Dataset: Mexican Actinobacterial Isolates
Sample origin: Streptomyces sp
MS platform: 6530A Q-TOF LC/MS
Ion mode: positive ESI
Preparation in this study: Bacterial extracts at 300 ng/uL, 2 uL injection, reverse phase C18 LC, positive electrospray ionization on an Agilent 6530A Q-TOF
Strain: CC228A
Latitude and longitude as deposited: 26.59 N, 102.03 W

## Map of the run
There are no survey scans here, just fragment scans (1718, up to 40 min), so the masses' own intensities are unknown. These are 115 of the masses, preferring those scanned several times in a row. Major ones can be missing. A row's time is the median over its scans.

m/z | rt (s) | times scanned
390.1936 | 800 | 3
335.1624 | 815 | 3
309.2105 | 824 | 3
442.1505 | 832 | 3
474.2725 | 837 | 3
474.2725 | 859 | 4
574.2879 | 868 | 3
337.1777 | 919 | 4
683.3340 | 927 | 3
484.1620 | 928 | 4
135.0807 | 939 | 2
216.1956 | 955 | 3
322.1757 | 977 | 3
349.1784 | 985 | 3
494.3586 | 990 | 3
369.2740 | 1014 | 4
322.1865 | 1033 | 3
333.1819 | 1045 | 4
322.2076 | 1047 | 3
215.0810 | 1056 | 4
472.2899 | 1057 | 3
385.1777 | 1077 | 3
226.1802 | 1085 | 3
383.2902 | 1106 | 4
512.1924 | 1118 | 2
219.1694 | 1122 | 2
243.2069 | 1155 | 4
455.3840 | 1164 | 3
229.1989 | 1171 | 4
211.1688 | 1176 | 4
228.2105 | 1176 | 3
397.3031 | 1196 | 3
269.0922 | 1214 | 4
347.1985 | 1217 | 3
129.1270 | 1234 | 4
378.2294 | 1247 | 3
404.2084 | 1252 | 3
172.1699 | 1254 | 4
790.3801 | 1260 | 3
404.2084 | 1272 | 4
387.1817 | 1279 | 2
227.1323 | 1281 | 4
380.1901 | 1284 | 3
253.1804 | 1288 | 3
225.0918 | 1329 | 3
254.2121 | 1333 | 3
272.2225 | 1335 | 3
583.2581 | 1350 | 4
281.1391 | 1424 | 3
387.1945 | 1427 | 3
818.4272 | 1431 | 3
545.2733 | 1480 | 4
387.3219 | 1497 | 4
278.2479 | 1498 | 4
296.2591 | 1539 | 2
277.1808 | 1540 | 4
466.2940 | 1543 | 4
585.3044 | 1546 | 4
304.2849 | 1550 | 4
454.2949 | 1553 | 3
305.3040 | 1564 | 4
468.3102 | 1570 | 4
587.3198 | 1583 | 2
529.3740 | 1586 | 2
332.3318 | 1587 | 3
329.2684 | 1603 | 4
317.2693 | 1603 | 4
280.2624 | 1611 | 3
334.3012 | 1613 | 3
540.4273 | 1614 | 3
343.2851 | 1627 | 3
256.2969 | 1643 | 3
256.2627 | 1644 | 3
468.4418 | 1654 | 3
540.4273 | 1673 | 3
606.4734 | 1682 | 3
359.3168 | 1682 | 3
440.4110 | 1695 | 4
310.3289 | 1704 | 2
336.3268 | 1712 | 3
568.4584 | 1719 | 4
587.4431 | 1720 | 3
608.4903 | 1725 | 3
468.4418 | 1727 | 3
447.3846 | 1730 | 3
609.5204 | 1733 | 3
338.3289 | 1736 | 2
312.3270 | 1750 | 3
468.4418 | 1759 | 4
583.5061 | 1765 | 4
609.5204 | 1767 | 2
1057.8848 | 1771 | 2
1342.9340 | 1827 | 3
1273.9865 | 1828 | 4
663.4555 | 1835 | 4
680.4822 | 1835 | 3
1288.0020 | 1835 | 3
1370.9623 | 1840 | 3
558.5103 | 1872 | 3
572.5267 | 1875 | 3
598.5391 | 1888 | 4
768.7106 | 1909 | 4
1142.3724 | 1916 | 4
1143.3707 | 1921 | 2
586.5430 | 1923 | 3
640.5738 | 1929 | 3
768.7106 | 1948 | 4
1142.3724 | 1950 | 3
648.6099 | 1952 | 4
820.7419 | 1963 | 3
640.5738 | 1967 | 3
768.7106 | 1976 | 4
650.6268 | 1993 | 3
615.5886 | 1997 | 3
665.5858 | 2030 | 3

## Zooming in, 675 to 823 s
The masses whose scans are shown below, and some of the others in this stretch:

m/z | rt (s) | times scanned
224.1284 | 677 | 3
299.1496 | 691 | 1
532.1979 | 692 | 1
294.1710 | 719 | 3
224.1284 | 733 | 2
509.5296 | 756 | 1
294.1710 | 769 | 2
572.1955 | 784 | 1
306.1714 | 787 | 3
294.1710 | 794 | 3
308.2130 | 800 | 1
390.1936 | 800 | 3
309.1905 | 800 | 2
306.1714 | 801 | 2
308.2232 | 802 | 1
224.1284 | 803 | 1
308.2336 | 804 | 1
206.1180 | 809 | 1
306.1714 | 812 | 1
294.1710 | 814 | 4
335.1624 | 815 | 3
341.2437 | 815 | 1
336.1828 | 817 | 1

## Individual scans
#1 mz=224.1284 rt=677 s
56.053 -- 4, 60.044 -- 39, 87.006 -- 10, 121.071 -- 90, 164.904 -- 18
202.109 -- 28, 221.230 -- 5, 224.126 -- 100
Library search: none. Formula: undetermined. By mass alone: 87.006 C3H3O3+, 60.044 C2H6NO+.

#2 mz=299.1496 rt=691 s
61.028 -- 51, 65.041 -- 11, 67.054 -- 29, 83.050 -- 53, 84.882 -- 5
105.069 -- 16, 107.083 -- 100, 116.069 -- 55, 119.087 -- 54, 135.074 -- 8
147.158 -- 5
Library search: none. Ranked ion formulas (unconfirmed): C16H19N4O2+ 0.35. Mass differences fit C6H12O6 to 119.087. By mass alone: 116.069 C5H10NO2+, 61.028 C2H5O2+.

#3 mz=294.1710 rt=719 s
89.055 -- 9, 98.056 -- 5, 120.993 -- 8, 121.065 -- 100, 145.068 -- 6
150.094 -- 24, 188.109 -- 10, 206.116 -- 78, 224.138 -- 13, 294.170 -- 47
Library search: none. Ranked ion formulas (unconfirmed): C16H24NO4+ 0.67. Assuming C16H24NO4+: assigned ions: 206.116 C12H16NO2+, 188.109 C12H14NO+, 121.065 C8H9O+.

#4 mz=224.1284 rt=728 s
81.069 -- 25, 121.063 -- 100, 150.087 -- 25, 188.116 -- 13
Tentative composition C12H18NO3+.
Fragment ions:
- 121.063 C8H9O+ (loss of C4H9NO2)
- 81.069 C6H9+ (loss of C6H9NO3)

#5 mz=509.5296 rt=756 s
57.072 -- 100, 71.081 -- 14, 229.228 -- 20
Tentative composition C34H69O2+. Some main peaks are unassigned, so the spectrum may be mixed.

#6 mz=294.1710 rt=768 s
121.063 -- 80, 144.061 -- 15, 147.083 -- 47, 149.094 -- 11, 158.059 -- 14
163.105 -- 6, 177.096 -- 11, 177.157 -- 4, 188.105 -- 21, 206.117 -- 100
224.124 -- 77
Tentative composition C16H24NO4+.
Fragment ions:
- 206.117 C12H16NO2+ (loss of C4H8O2)
- 188.105 C12H14NO+ (loss of C4H10O3)
- 158.059 C10H8NO+
- 149.094 C10H13O+ (loss of C6H11NO3)
- 121.063 C8H9O+ (loss of C8H15NO3)

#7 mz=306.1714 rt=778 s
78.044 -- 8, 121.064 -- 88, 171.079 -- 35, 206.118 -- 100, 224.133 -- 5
Ion C17H24NO4+, likely [M+H]+ of C17H23NO4; structure open.
Possible structures for C17H23NO4 [M+H]+ (probability):
- CC(C)(C)OC(=O)N1CC(Cc2ccccc2)CC1C(=O)O 15%
- not listed 85%
Fragment ions:
- 206.118 C12H16NO2+ (loss of C5H8O2)
- 171.079 C12H11O+ (loss of C5H13NO3)
- 121.064 C8H9O+ (loss of C9H15NO3)

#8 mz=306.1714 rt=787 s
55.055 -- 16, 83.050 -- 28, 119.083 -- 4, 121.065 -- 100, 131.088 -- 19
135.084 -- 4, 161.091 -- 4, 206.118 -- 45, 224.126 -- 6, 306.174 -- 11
Tentative composition C17H24NO4+.
Fragment ions:
- 224.126 C12H18NO3+ (loss of C5H6O)
- 206.118 C12H16NO2+ (loss of C5H8O2)
- 131.088 C10H11+ (loss of C7H13NO4)
- 121.065 C8H9O+ (loss of C9H15NO3)
- 83.050 C5H7O+
- 55.055 C4H7+

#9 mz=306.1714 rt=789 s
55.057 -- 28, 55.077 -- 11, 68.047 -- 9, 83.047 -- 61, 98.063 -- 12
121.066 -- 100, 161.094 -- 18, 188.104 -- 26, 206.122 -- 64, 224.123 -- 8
Tentative composition C17H24NO4+.
Fragment ions:
- 161.094 C11H13O+ (loss of C6H11NO3)
- 121.066 C8H9O+ (loss of C9H15NO3)
- 83.047 C5H7O+

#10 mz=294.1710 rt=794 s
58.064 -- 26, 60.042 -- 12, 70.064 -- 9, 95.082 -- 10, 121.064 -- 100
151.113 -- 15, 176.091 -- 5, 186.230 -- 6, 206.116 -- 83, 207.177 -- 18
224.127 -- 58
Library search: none. Ranked ion formulas (unconfirmed): C16H24NO4+ 0.74. Assuming C16H24NO4+: fragments: 224.127 C12H18NO3+, 206.116 C12H16NO2+, 176.091 C7H14NO4+, 151.113 C10H15O+, 121.064 C8H9O+, 70.064 C4H8N+, 58.064 C3H8N+.

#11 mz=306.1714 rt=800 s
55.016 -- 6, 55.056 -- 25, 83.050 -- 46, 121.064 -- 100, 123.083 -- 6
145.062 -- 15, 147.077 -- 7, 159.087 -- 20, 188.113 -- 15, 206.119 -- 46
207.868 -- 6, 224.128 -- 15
Tentative composition C17H24NO4+.
Fragment ions:
- 224.128 C12H18NO3+ (loss of C5H6O)
- 206.119 C12H16NO2+ (loss of C5H8O2)
- 121.064 C8H9O+ (loss of C9H15NO3)
- 83.050 C5H7O+
- 55.056 C4H7+
- 55.016 C3H3O+

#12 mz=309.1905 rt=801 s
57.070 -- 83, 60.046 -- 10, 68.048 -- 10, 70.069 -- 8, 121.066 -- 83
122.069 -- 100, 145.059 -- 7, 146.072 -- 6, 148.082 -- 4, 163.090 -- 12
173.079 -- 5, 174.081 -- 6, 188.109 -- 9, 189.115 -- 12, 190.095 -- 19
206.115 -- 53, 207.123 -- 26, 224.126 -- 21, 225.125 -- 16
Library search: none. Formula: undetermined. By mass alone: 145.059 C5H9N2O3+, 60.046 C2H6NO+, 57.070 C4H9+.

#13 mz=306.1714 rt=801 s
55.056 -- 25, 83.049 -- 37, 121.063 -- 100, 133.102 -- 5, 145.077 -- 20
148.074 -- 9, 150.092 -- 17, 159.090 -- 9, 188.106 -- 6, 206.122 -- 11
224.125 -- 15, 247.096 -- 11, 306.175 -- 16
Tentative composition C17H24NO4+.
Fragment ions:
- 247.096 C14H15O4+ (loss of C3H9N)
- 188.106 C12H14NO+ (loss of C5H10O3)
- 150.092 C9H12NO+ (loss of C8H12O3)
- 148.074 C9H10NO+ (loss of C8H14O3)
- 133.102 C10H13+ (loss of C7H11NO4)
- 121.063 C8H9O+ (loss of C9H15NO3)
- 83.049 C5H7O+
- 55.056 C4H7+

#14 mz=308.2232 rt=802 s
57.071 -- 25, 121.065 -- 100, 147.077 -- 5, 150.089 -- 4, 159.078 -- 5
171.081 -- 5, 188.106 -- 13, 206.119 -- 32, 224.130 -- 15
Ion C18H30NO3+, likely [M+H]+ of C18H29NO3; structure open. Likely class: Phenol ethers.
Fragment ions:
- 224.130 C12H18NO3+ (loss of C6H12)
- 206.119 C12H16NO2+ (loss of C6H14O)
- 121.065 C8H9O+ (loss of C10H21NO2)
- 57.071 C4H9+

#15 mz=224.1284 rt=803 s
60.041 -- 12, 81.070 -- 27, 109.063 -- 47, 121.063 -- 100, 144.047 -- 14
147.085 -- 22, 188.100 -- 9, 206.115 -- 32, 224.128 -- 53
Tentative composition C12H18NO3+.

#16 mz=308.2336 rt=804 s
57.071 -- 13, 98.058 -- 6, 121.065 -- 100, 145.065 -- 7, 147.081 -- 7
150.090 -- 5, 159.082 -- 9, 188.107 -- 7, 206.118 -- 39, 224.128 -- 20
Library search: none. Ranked ion formulas (unconfirmed): C17H30N3O2+ 0.26. By mass alone: 57.071 C4H9+.

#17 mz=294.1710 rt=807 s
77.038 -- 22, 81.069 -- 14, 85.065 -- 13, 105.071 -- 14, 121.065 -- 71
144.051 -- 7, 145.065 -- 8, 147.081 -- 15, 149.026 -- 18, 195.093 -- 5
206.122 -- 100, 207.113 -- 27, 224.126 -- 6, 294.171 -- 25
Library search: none. Ranked ion formulas (unconfirmed): C13H28NO4S+ 0.09.

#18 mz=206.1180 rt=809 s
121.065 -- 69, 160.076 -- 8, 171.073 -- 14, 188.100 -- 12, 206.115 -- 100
Ion C12H16NO2+, likely [M+H]+ of C12H15NO2; structure open.
Fragment ions:
- 160.076 C10H10NO+ (loss of C2H6O)
- 121.065 C8H9O+ (loss of C4H7NO)

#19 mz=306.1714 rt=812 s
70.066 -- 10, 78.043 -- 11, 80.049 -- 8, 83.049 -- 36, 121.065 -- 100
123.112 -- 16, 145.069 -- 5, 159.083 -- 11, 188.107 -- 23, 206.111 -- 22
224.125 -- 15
Tentative composition C17H24NO4+. A better scan would help confirm this.
Fragment ions:
- 188.107 C12H14NO+ (loss of C5H10O3)
- 121.065 C8H9O+ (loss of C9H15NO3)
- 83.049 C5H7O+
- 80.049 C5H6N+
- 70.066 C4H8N+

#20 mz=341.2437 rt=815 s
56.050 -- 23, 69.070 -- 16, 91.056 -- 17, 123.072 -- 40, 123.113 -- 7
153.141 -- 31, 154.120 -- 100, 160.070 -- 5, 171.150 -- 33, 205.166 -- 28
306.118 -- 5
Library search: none. Formula: undetermined. By mass alone: 153.141 C9H17N2+, 69.070 C5H9+, 56.050 C3H6N+.

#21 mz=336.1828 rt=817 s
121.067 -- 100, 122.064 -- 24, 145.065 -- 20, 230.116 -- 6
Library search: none. Ranked ion formulas (unconfirmed): C15H30NO5S+ 0.11.

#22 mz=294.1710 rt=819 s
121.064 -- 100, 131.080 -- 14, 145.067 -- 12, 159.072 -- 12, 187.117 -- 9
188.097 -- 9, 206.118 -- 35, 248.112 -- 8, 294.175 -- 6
Tentative composition C16H24NO4+.
Fragment ions:
- 206.118 C12H16NO2+ (loss of C4H8O2)
- 121.064 C8H9O+ (loss of C8H15NO3)

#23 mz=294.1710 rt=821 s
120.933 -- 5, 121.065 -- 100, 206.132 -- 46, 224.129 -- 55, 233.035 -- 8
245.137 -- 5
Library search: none. Ranked ion formulas (unconfirmed): C16H24NO4+ 0.65. Assuming C16H24NO4+: assigned ions: 224.129 C12H18NO3+, 121.065 C8H9O+.

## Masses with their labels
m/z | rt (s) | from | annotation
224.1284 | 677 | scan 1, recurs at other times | unknown (perhaps background, or a peak's tail)
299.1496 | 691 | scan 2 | unknown
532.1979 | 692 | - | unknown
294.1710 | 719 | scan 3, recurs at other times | unknown (perhaps background, or a peak's tail)
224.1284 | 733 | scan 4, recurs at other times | tentatively C12H18NO3+ (perhaps background, or a peak's tail)
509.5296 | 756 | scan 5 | tentatively C34H69O2+ (the spectrum may be mixed)
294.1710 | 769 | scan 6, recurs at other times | tentatively C16H24NO4+ (perhaps background, or a peak's tail)
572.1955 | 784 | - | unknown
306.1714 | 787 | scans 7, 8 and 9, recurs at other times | probably C17H23NO4 [M+H]+ (perhaps background, or a peak's tail)
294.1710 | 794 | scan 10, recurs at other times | unknown (perhaps background, or a peak's tail)
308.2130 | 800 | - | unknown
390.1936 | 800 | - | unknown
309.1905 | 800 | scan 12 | unknown
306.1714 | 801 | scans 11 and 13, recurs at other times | tentatively C17H24NO4+ (perhaps background, or a peak's tail)
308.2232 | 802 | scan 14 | probably C18H29NO3 [M+H]+
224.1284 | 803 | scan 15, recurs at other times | tentatively C12H18NO3+ (perhaps background, or a peak's tail)
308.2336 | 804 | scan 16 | unknown
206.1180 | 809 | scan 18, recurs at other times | probably C12H15NO2 [M+H]+ (perhaps background, or a peak's tail)
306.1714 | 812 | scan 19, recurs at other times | tentatively C17H24NO4+ (perhaps background, or a peak's tail)
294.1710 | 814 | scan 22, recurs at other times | tentatively C16H24NO4+ (perhaps background, or a peak's tail)
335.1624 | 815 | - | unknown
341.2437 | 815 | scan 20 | unknown
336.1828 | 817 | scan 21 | unknown